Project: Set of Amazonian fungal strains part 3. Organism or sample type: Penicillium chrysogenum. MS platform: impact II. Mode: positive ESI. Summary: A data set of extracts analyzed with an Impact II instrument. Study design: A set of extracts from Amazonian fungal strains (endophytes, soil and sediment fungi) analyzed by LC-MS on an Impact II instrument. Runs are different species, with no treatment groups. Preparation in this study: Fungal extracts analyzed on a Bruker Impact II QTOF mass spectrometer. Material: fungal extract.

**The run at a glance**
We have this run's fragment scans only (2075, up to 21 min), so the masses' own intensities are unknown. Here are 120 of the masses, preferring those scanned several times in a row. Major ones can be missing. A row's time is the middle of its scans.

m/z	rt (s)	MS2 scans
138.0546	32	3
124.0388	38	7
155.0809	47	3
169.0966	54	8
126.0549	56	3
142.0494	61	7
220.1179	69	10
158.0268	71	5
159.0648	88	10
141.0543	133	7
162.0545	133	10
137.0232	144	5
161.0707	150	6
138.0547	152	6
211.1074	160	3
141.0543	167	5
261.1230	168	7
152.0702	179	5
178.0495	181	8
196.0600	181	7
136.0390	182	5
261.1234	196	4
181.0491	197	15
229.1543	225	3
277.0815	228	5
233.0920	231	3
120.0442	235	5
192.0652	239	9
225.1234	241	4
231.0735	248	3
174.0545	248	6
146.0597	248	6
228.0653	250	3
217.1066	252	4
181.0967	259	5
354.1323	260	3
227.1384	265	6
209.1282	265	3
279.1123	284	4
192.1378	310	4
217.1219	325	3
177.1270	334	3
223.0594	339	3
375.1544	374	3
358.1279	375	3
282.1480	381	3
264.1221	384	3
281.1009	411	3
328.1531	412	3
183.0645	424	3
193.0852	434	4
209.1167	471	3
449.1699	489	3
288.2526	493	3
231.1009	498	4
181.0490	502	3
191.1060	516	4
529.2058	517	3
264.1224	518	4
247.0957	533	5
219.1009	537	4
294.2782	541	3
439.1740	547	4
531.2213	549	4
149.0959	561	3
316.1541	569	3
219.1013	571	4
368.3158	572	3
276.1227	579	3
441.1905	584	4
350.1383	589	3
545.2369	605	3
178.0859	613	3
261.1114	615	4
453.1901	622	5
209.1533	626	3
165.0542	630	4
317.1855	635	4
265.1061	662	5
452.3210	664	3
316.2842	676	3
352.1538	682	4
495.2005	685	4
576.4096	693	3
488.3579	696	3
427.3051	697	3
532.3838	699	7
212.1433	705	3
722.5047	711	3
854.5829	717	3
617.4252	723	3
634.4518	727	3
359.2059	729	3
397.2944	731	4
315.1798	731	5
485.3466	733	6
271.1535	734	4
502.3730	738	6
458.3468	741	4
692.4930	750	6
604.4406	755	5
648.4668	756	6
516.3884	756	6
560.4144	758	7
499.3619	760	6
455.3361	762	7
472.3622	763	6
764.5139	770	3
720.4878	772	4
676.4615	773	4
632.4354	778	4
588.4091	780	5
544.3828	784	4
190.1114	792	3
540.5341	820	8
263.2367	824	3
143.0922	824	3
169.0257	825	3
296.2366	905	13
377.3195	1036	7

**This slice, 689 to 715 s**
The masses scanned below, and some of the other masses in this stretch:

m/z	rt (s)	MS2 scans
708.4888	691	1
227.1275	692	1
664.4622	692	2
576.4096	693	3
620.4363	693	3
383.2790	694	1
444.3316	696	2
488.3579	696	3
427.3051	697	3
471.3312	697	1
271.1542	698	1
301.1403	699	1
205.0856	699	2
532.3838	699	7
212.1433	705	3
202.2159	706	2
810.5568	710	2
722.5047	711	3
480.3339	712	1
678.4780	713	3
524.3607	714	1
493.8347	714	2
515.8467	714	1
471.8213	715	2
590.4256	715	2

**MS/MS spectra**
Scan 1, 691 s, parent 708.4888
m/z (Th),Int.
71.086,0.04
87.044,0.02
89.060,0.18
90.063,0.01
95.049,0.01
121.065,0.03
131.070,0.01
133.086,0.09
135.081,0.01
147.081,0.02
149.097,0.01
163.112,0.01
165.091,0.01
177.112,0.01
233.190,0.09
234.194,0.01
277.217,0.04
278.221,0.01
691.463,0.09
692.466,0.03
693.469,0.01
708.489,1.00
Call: [M+NH4]+ of C36H66O12; best candidate, uncertain: Octoxynol-11, CC(C)(C)CC(C)(C)c1ccc(OCCOCCOCCOCCOCCOCCOCCOCCOCCOCCOCCO)cc1. (p = 0.50).
Fragment ions: 71.086 C5H11+; 87.044 C4H7O2+; 89.060 C4H9O2+; 95.049 C6H7O+; 121.065 C8H9O+; 131.070 C6H11O3+; 133.086 C6H13O3+; 135.081 C9H11O+; 147.081 C10H11O+; 149.097 C10H13O+; 163.112 C11H15O+; 165.091 C10H13O2+; 177.112 C8H17O4+; 233.190 C16H25O+; 277.217 C18H29O2+; 691.463 C36H67O12+ loss of NH3; 708.489 precursor
Candidates for C36H66O12 [M+NH4]+, with the chance of each: 0.50 Octoxynol-11, CC(C)(C)CC(C)(C)c1ccc(OCCOCCOCCOCCOCCOCCOCCOCCOCCOCCOCCO)cc1; 0.11 CCCCCCCCc1ccc(OCCOCCOCCOCCOCCOCCOCCOCCOCCOCCOCCO)cc1; 0.39 not listed

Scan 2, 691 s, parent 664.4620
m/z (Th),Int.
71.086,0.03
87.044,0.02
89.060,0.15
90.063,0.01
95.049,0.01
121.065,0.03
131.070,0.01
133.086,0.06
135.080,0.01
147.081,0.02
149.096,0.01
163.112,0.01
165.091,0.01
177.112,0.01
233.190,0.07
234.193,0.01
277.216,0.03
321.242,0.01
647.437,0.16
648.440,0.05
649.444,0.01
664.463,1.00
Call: [M+NH4]+ of C34H62O11; best candidate, uncertain: Oxtoxynol-10, CC(C)(C)CC(C)(C)c1ccc(OCCOCCOCCOCCOCCOCCOCCOCCOCCOCCO)cc1. (p = 0.58).
Fragment ions: 71.086 C5H11+; 87.044 C4H7O2+; 89.060 C4H9O2+; 121.065 C8H9O+; 133.086 C6H13O3+; 135.080 C9H11O+; 147.081 C10H11O+; 163.112 C11H15O+; 165.091 C10H13O2+; 177.112 C8H17O4+; 233.190 C16H25O+; 277.216 C18H29O2+; 647.437 C34H63O11+ loss of NH3; 664.463 precursor
Candidates for C34H62O11 [M+NH4]+, with the chance of each: 0.58 Oxtoxynol-10, CC(C)(C)CC(C)(C)c1ccc(OCCOCCOCCOCCOCCOCCOCCOCCOCCOCCO)cc1; 0.10 CCCCCCCCc1ccc(OCCOCCOCCOCCOCCOCCOCCOCCOCCOCCO)cc1; 0.04 CCCCCC(C)(C)c1ccc(OCCOCCOCCOCCOCCOCCOCCOCCOCCOCCO)cc1; 0.28 not listed

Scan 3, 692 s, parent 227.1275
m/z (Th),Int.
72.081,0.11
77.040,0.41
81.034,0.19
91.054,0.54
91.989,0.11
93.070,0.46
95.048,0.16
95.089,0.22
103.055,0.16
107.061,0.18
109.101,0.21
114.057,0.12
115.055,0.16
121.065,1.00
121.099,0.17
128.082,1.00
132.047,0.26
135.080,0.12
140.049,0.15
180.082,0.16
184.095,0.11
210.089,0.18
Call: C12H19O4+; most likely C12H18O4 as [M+H]+. No structure assigned.

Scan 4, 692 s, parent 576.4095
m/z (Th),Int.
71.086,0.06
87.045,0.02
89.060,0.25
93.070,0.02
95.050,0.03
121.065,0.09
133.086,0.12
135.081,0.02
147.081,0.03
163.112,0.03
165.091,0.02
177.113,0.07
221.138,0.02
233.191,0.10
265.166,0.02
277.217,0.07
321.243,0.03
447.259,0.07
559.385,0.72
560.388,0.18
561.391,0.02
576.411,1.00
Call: [M+NH4]+ of C30H54O9, probably Anapoe-X-114, CC(C)(C)CC(C)(C)c1ccc(OCCOCCOCCOCCOCCOCCOCCOCCO)cc1. (p = 0.74).
Fragment ions: 71.086 C5H11+; 89.060 C4H9O2+; 95.050 C6H7O+; 121.065 C8H9O+; 133.086 C6H13O3+; 147.081 C10H11O+; 177.113 C8H17O4+; 233.191 C16H25O+; 277.217 C18H29O2+; 447.259 C22H39O9+ loss of C8H19N; 559.385 C30H55O9+ loss of NH3; 576.411 precursor
Candidates for C30H54O9 [M+NH4]+, with the chance of each: 0.74 Anapoe-X-114, CC(C)(C)CC(C)(C)c1ccc(OCCOCCOCCOCCOCCOCCOCCOCCO)cc1; 0.04 CCCCCCCCc1ccc(OCCOCCOCCOCCOCCOCCOCCOCCO)cc1; 0.22 not listed

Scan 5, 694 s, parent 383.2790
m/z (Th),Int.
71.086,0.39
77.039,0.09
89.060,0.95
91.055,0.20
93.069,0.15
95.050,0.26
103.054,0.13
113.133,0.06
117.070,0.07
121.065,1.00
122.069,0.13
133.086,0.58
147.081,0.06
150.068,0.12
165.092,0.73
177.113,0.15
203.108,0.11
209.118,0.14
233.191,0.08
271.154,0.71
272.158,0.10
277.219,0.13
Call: [M+H]+ of C22H38O5, probably Triton X-45(n=4), CC(C)(C)CC(C)(C)c1ccc(OCCOCCOCCOCCO)cc1. (p = 0.74). Likely class: Benzene and substituted derivatives.
Fragment ions: 71.086 C5H11+; 77.039 C6H5+ phenyl; 91.055 C7H7+; 93.069 C7H9+; 95.050 C6H7O+; 103.054 C8H7+; 113.133 C8H17+; 117.070 C9H9+; 121.065 C8H9O+; 147.081 C10H11O+; 150.068 C9H10O2+•; 165.092 C10H13O2+; 203.108 C13H15O2+; 209.118 C12H17O3+ loss of C10H22O2; 233.191 C16H25O+ loss of C6H14O4; 271.154 C14H23O5+ loss of C8H16
Candidates for C22H38O5 [M+H]+, with the chance of each: 0.74 Triton X-45(n=4), CC(C)(C)CC(C)(C)c1ccc(OCCOCCOCCOCCO)cc1; 0.26 not listed

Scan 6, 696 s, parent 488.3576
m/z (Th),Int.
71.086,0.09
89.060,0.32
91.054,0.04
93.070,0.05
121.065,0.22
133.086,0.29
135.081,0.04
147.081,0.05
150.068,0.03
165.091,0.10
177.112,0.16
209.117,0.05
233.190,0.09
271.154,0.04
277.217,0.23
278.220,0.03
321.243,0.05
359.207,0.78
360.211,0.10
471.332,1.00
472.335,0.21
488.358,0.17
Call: [M+NH4]+ of C26H46O7, probably CC(C)(C)CC(C)(C)c1ccc(OCCOCCOCCOCCOCCOCCO)cc1. (p = 0.76).
Fragment ions: 71.086 C5H11+; 93.070 C7H9+; 121.065 C8H9O+; 135.081 C9H11O+; 147.081 C10H11O+; 165.091 C10H13O2+; 209.117 C12H17O3+; 233.190 C16H25O+; 271.154 C14H23O5+; 359.207 C18H31O7+ loss of C8H19N; 471.332 C26H47O7+ loss of NH3; 488.358 precursor
Candidates for C26H46O7 [M+NH4]+, with the chance of each: 0.76 CC(C)(C)CC(C)(C)c1ccc(OCCOCCOCCOCCOCCOCCO)cc1; 0.24 not listed

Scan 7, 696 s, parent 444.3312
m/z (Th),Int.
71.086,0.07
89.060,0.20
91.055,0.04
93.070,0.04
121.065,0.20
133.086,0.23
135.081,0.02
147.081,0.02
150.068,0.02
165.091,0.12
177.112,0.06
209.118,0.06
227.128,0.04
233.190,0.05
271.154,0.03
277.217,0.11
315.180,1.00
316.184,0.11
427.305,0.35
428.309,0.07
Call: [M+NH4]+ of C24H42O6, probably CC(C)(C)CC(C)(C)c1ccc(OCCOCCOCCOCCOCCO)cc1. (p = 0.75).
Fragment ions: 71.086 C5H11+; 91.055 C7H7+; 121.065 C8H9O+; 165.091 C10H13O2+; 209.118 C12H17O3+; 233.190 C16H25O+; 315.180 C16H27O6+ loss of C8H19N; 427.305 C24H43O6+ loss of NH3
Candidates for C24H42O6 [M+NH4]+, with the chance of each: 0.75 CC(C)(C)CC(C)(C)c1ccc(OCCOCCOCCOCCOCCO)cc1; 0.25 not listed

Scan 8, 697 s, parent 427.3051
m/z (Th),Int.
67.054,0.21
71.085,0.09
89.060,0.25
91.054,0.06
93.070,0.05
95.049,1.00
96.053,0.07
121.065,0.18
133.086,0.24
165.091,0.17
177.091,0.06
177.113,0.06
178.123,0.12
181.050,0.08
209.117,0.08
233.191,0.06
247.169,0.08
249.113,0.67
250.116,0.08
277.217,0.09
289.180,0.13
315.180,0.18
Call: Elutes with scan 7, and the two masses fit one molecule, C24H42O6, as [M+NH4]+ there and [M+H]+ here. Tentatively CC(C)(C)CC(C)(C)c1ccc(OCCOCCOCCOCCOCCO)cc1 or a related isomer (C24H42O6, [M+H]+). (p = 0.51).
Fragment ions: 67.054 C5H7+; 71.085 C5H11+; 91.054 C7H7+; 93.070 C7H9+; 95.049 C6H7O+; 121.065 C8H9O+; 165.091 C10H13O2+; 177.091 C11H13O2+; 181.050 C9H9O4+; 209.117 C12H17O3+; 233.191 C16H25O+ loss of C8H18O5; 277.217 C18H29O2+ loss of C6H14O4; 315.180 C16H27O6+ loss of C8H16
Candidates for C24H42O6 [M+H]+, with the chance of each: 0.26 CC(C)(C)CC(C)(C)c1ccc(OCCOCCOCCOCCOCCO)cc1; 0.06 CCCCCC(C)(C)c1ccc(OCCOCCOCCOCCOCCO)cc1; 0.68 not listed

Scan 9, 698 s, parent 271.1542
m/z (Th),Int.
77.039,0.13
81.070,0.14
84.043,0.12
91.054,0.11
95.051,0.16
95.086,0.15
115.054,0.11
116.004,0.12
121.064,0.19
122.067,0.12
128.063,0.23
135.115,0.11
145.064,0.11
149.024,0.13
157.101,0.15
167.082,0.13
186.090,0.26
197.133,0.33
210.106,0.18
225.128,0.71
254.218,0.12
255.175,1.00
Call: Ion formula probably C14H23O5+. Possibly formed in the source. Some main peaks are unassigned, so the spectrum may be mixed.

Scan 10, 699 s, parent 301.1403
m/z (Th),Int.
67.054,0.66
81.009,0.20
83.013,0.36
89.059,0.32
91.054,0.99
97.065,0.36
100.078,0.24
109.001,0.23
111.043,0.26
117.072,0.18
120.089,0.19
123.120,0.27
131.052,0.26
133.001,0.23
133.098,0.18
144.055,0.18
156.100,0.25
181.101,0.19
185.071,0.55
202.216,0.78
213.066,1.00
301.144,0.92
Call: By mass alone: 144.055 C8H6N3+, 91.054 C7H7+, 89.059 C4H9O2+, 83.013 C4H3O2+, 67.054 C5H7+. Often a marker: 91.054 (benzyl or tropylium), 89.059 (polyethylene glycol unit); isomers are possible. No confident formula. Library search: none.

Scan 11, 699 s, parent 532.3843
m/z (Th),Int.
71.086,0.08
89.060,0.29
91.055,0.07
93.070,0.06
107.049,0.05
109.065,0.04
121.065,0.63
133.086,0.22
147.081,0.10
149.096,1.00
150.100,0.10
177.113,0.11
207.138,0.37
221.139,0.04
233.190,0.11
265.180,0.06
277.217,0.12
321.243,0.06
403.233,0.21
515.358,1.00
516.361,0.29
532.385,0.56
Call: C28H54NO8+; most likely C28H50O8 as [M+NH4]+. No structure assigned. (p = 0.99).
Fragment ions: 71.086 C5H11+; 91.055 C7H7+; 93.070 C7H9+; 107.049 C7H7O+; 109.065 C7H9O+; 121.065 C8H9O+; 147.081 C10H11O+; 149.096 C10H13O+; 207.138 C13H19O2+; 233.190 C16H25O+; 265.180 C16H25O3+; 277.217 C18H29O2+; 403.233 C20H35O8+ loss of C8H19N; 515.358 C28H51O8+ loss of NH3; 532.385 precursor
Candidates for C28H50O8 [M+NH4]+, with the chance of each: 0.47 CC(C)(C)CC(C)(C)c1ccc(OCCOCCOCCOCCOCCOCCOCCO)cc1; 0.03 CCCCCCCCc1ccccc1OCCOCCOCCOCCOCCOCCOCCO; 0.50 not listed

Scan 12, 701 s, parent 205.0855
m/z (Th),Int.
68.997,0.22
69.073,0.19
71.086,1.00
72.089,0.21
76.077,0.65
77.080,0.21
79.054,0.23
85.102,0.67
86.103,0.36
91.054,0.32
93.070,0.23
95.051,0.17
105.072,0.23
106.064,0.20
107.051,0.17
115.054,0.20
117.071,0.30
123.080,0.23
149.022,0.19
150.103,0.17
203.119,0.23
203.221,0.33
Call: Ion formula probably C12H13O3+. Some main peaks are unassigned, so the spectrum may be mixed.

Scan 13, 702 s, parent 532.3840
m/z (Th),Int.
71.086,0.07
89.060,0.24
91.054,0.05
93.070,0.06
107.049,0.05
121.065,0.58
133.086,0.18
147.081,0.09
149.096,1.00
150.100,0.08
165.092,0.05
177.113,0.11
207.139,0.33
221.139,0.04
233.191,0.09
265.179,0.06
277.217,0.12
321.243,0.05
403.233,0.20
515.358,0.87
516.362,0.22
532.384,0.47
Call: C28H54NO8+; most likely C28H50O8 as [M+NH4]+. No structure assigned. (p = 0.99).
Fragment ions: 71.086 C5H11+; 91.054 C7H7+; 93.070 C7H9+; 107.049 C7H7O+; 121.065 C8H9O+; 147.081 C10H11O+; 149.096 C10H13O+; 165.092 C10H13O2+; 207.139 C13H19O2+; 233.191 C16H25O+; 265.179 C16H25O3+; 277.217 C18H29O2+; 403.233 C20H35O8+ loss of C8H19N; 515.358 C28H51O8+ loss of NH3; 532.384 precursor
Candidates for C28H50O8 [M+NH4]+, with the chance of each: 0.47 CC(C)(C)CC(C)(C)c1ccc(OCCOCCOCCOCCOCCOCCOCCO)cc1; 0.03 CCCCCCCCc1ccccc1OCCOCCOCCOCCOCCOCCOCCO; 0.50 not listed

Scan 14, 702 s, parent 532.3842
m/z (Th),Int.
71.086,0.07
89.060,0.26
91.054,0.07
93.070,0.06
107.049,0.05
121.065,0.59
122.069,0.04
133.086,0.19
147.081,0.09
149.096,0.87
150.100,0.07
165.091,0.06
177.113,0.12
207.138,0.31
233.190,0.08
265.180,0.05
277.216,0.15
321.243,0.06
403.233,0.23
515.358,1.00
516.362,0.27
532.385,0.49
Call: C28H54NO8+; most likely C28H50O8 as [M+NH4]+. No structure assigned. (p = 0.99). Likely class: Benzene and substituted derivatives.
Fragment ions: 71.086 C5H11+; 91.054 C7H7+; 93.070 C7H9+; 107.049 C7H7O+; 121.065 C8H9O+; 147.081 C10H11O+; 149.096 C10H13O+; 165.091 C10H13O2+; 207.138 C13H19O2+; 233.190 C16H25O+; 265.180 C16H25O3+; 277.216 C18H29O2+; 403.233 C20H35O8+ loss of C8H19N; 515.358 C28H51O8+ loss of NH3; 532.385 precursor
Candidates for C28H50O8 [M+NH4]+, with the chance of each: 0.47 CC(C)(C)CC(C)(C)c1ccc(OCCOCCOCCOCCOCCOCCOCCO)cc1; 0.03 CCCCCCCCc1ccccc1OCCOCCOCCOCCOCCOCCOCCO; 0.50 not listed

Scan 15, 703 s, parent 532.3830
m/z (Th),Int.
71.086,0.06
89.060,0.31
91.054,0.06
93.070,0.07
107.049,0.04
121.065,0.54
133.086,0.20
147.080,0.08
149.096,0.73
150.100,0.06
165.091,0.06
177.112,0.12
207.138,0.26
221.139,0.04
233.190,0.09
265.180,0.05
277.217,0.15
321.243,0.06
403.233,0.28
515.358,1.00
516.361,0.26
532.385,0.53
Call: C28H54NO8+; most likely C28H50O8 as [M+NH4]+. No structure assigned. (p = 0.99).
Fragment ions: 71.086 C5H11+; 91.054 C7H7+; 93.070 C7H9+; 107.049 C7H7O+; 121.065 C8H9O+; 147.080 C10H11O+; 149.096 C10H13O+; 165.091 C10H13O2+; 207.138 C13H19O2+; 233.190 C16H25O+; 265.180 C16H25O3+; 277.217 C18H29O2+; 403.233 C20H35O8+ loss of C8H19N; 515.358 C28H51O8+ loss of NH3; 532.385 precursor
Candidates for C28H50O8 [M+NH4]+, with the chance of each: 0.47 CC(C)(C)CC(C)(C)c1ccc(OCCOCCOCCOCCOCCOCCOCCO)cc1; 0.03 CCCCCCCCc1ccccc1OCCOCCOCCOCCOCCOCCOCCO; 0.50 not listed

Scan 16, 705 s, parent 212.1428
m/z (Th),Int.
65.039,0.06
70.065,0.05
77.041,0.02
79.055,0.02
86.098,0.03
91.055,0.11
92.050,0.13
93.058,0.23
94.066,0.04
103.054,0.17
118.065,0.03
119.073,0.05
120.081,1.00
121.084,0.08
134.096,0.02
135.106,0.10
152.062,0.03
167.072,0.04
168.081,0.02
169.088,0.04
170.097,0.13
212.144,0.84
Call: [M+H]+ of C15H17N; best candidate, uncertain: N-phenyl-4-propan-2-ylaniline, CC(C)c1ccc(Nc2ccccc2)cc1. (p = 0.64).
Fragment ions: 65.039 C5H5+ loss of C10H13N; 70.065 C4H8N+ loss of C11H10; 91.055 C7H7+ loss of C8H11N; 92.050 C6H6N+ loss of C9H12; 93.058 C6H7N+•; 94.066 C6H8N+ loss of C9H10; 103.054 C8H7+ loss of C7H11N; 120.081 C8H10N+ loss of C7H8; 170.097 C12H12N+ loss of C3H6; 212.144 precursor
Candidates for C15H17N [M+H]+, with the chance of each: 0.64 N-phenyl-4-propan-2-ylaniline, CC(C)c1ccc(Nc2ccccc2)cc1; 0.36 not listed

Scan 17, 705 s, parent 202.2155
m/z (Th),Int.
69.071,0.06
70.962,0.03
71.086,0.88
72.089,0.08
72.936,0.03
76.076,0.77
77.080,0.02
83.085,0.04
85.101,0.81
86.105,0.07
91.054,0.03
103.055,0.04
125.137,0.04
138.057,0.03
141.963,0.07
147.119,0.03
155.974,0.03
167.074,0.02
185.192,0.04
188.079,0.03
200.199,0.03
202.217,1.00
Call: C12H28NO+; most likely C12H27NO as [M+H]+. No structure assigned. (p = 0.96).
Fragment ions: 69.071 C5H9+; 71.086 C5H11+ loss of C7H17NO; 76.076 C3H10NO+ loss of C9H18; 83.085 C6H11+; 85.101 C6H13+ loss of C6H15NO; 202.217 precursor

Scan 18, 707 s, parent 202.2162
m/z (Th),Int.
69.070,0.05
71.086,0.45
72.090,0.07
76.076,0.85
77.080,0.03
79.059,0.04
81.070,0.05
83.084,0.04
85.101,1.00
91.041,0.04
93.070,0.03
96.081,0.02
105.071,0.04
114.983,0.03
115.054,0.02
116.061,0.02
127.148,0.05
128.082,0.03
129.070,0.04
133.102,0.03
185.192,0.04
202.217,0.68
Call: C12H28NO+; most likely C12H27NO as [M+H]+. No structure assigned. (p = 0.97).
Fragment ions: 69.070 C5H9+; 71.086 C5H11+ loss of C7H17NO; 76.076 C3H10NO+ loss of C9H18; 81.070 C6H9+; 85.101 C6H13+ loss of C6H15NO; 127.148 C9H19+ loss of C3H9NO; 202.217 precursor

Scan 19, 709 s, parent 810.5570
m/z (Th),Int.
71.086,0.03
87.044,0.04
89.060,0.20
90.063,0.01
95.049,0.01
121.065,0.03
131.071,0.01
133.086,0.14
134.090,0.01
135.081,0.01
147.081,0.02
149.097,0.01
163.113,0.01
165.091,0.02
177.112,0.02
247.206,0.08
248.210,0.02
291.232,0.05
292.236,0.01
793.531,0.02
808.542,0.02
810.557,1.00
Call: C41H80NO14+; most likely C41H76O14 as [M+NH4]+. No structure assigned. (p = 0.92). Likely class: Phenol ethers.
Fragment ions: 71.086 C5H11+; 87.044 C4H7O2+; 89.060 C4H9O2+; 121.065 C8H9O+; 131.071 C6H11O3+; 133.086 C6H13O3+; 147.081 C10H11O+; 149.097 C10H13O+; 163.113 C11H15O+; 165.091 C10H13O2+; 177.112 C8H17O4+; 247.206 C17H27O+; 291.232 C19H31O2+; 793.531 C41H77O14+ loss of NH3; 810.557 precursor
Candidates for C41H76O14 [M+NH4]+, with the chance of each: 0.46 CCCCCCCCCc1ccc(OCCOCCOCCOCCOCCOCCOCCOCCOCCOCCOCCOCCOCCO)cc1; 0.07 CCCCCCC(C)(C)c1ccc(OCCOCCOCCOCCOCCOCCOCCOCCOCCOCCOCCOCCOCCO)cc1; 0.05 CCC(C)CCC(CC)c1ccc(OCCOCCOCCOCCOCCOCCOCCOCCOCCOCCOCCOCCOCCO)cc1; 0.04 CCCCCC(C)(CC)c1ccc(OCCOCCOCCOCCOCCOCCOCCOCCOCCOCCOCCOCCOCCO)cc1; 0.38 not listed

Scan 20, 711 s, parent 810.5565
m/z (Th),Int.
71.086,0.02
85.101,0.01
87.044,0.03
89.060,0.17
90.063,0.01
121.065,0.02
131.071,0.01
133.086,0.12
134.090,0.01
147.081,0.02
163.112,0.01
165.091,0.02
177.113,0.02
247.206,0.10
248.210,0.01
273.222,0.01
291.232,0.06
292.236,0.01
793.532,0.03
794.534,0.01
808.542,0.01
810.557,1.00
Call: C41H80NO14+; most likely C41H76O14 as [M+NH4]+. No structure assigned. (p = 0.92).
Fragment ions: 71.086 C5H11+; 87.044 C4H7O2+; 89.060 C4H9O2+; 121.065 C8H9O+; 131.071 C6H11O3+; 133.086 C6H13O3+; 147.081 C10H11O+; 163.112 C11H15O+; 165.091 C10H13O2+; 177.113 C8H17O4+; 247.206 C17H27O+; 291.232 C19H31O2+; 793.532 C41H77O14+ loss of NH3; 810.557 precursor
Candidates for C41H76O14 [M+NH4]+, with the chance of each: 0.46 CCCCCCCCCc1ccc(OCCOCCOCCOCCOCCOCCOCCOCCOCCOCCOCCOCCOCCO)cc1; 0.07 CCCCCCC(C)(C)c1ccc(OCCOCCOCCOCCOCCOCCOCCOCCOCCOCCOCCOCCOCCO)cc1; 0.05 CCC(C)CCC(CC)c1ccc(OCCOCCOCCOCCOCCOCCOCCOCCOCCOCCOCCOCCOCCO)cc1; 0.04 CCCCCC(C)(CC)c1ccc(OCCOCCOCCOCCOCCOCCOCCOCCOCCOCCOCCOCCOCCO)cc1; 0.38 not listed

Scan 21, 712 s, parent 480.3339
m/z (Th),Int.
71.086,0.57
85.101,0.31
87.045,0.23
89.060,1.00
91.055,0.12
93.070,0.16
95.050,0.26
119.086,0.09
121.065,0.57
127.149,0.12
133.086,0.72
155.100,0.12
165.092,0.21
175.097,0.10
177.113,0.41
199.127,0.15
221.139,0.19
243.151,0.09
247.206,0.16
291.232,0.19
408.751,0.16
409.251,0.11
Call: By mass alone: 133.086 C6H13O3+, 127.149 C9H19+, 121.065 C8H9O+, 119.086 C9H11+, 95.050 C6H7O+, 93.070 C7H9+, 91.055 C7H7+, 89.060 C4H9O2+, 87.045 C4H7O2+, 85.101 C6H13+, 71.086 C5H11+. Often a marker: 133.086 (polyethylene glycol unit), 89.060 (polyethylene glycol unit); isomers are possible. No confident formula. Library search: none.

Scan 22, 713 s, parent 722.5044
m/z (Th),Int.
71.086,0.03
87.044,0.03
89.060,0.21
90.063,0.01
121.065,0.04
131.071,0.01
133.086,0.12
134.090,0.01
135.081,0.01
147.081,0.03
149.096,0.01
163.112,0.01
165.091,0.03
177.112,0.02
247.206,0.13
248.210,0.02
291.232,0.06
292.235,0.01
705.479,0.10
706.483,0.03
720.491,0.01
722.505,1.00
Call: Tentatively CCCCCCCCCc1ccc(OCCOCCOCCOCCOCCOCCOCCOCCOCCOCCOCCO)cc1 or a related isomer (C37H68O12, [M+NH4]+). (p = 0.52).
Fragment ions: 71.086 C5H11+; 87.044 C4H7O2+; 89.060 C4H9O2+; 121.065 C8H9O+; 133.086 C6H13O3+; 147.081 C10H11O+; 163.112 C11H15O+; 165.091 C10H13O2+; 177.112 C8H17O4+; 247.206 C17H27O+; 291.232 C19H31O2+; 705.479 C37H69O12+ loss of NH3; 722.505 precursor
Candidates for C37H68O12 [M+NH4]+, with the chance of each: 0.37 CCCCCCCCCc1ccc(OCCOCCOCCOCCOCCOCCOCCOCCOCCOCCOCCO)cc1; 0.11 CCCCCCC(C)(C)c1ccc(OCCOCCOCCOCCOCCOCCOCCOCCOCCOCCOCCO)cc1; 0.06 CCC(C)CCC(CC)c1ccc(OCCOCCOCCOCCOCCOCCOCCOCCOCCOCCOCCO)cc1; 0.46 not listed

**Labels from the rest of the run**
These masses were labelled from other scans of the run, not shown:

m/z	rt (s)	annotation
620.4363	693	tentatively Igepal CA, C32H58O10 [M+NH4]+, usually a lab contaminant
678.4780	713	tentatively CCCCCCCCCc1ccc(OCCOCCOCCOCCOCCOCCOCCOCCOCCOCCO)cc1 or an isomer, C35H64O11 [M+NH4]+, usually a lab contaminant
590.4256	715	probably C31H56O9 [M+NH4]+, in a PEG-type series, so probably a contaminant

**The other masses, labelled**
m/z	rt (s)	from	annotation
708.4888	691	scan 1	tentatively Octoxynol-11, C36H66O12 [M+NH4]+, usually a lab contaminant
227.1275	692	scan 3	probably C12H18O4 [M+H]+, in a PEG-type series, so probably a contaminant
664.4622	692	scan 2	tentatively Oxtoxynol-10, C34H62O11 [M+NH4]+, usually a lab contaminant
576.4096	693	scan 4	likely Anapoe-X-114, C30H54O9 [M+NH4]+, usually a lab contaminant
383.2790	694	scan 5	likely Triton X-45(n=4), C22H38O5 [M+H]+, usually a lab contaminant
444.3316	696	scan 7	likely CC(C)(C)CC(C)(C)c1ccc(OCCOCCOCCOCCOCCO)cc1, C24H42O6 [M+NH4]+, usually a lab contaminant
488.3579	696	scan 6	likely CC(C)(C)CC(C)(C)c1ccc(OCCOCCOCCOCCOCCOCCO)cc1, C26H46O7 [M+NH4]+, usually a lab contaminant
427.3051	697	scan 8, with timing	probably [M+H]+ of the molecule that gives 444.3316 (likely CC(C)(C)CC(C)(C)c1ccc(OCCOCCOCCOCCOCCO)cc1), usually a lab contaminant
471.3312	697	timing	probably [M+H]+ of the molecule that gives 488.3579 (C26H46O7), usually a lab contaminant
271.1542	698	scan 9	tentatively C14H23O5+ (the spectrum may be mixed), in a PEG-type series, so probably a contaminant
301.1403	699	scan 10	unknown
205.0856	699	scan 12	tentatively C12H13O3+ (the spectrum may be mixed)
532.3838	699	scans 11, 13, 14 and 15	probably C28H50O8 [M+NH4]+, in a PEG-type series, so probably a contaminant
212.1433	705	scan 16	tentatively N-phenyl-4-propan-2-ylaniline, C15H17N [M+H]+, usually a lab contaminant
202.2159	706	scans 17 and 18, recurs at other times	probably C12H27NO [M+H]+ (perhaps background, or a peak's tail)
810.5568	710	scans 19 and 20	probably C41H76O14 [M+NH4]+, in a PEG-type series, so probably a contaminant
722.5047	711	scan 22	tentatively CCCCCCCCCc1ccc(OCCOCCOCCOCCOCCOCCOCCOCCOCCOCCOCCO)cc1 or an isomer, C37H68O12 [M+NH4]+, usually a lab contaminant
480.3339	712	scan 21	unknown
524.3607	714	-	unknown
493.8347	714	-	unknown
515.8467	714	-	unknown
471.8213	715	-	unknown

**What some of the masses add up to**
- At 696 s, 2 masses probably come from one molecule, likely CC(C)(C)CC(C)(C)c1ccc(OCCOCCOCCOCCOCCO)cc1 (C24H42O6), usually a lab contaminant: 444.3316 [M+NH4]+ and 427.3051 [M+H]+.
- At 696 s, 2 masses probably come from one molecule, likely CC(C)(C)CC(C)(C)c1ccc(OCCOCCOCCOCCOCCOCCO)cc1 (C26H46O7), usually a lab contaminant: 488.3579 [M+NH4]+ and 471.3312 [M+H]+.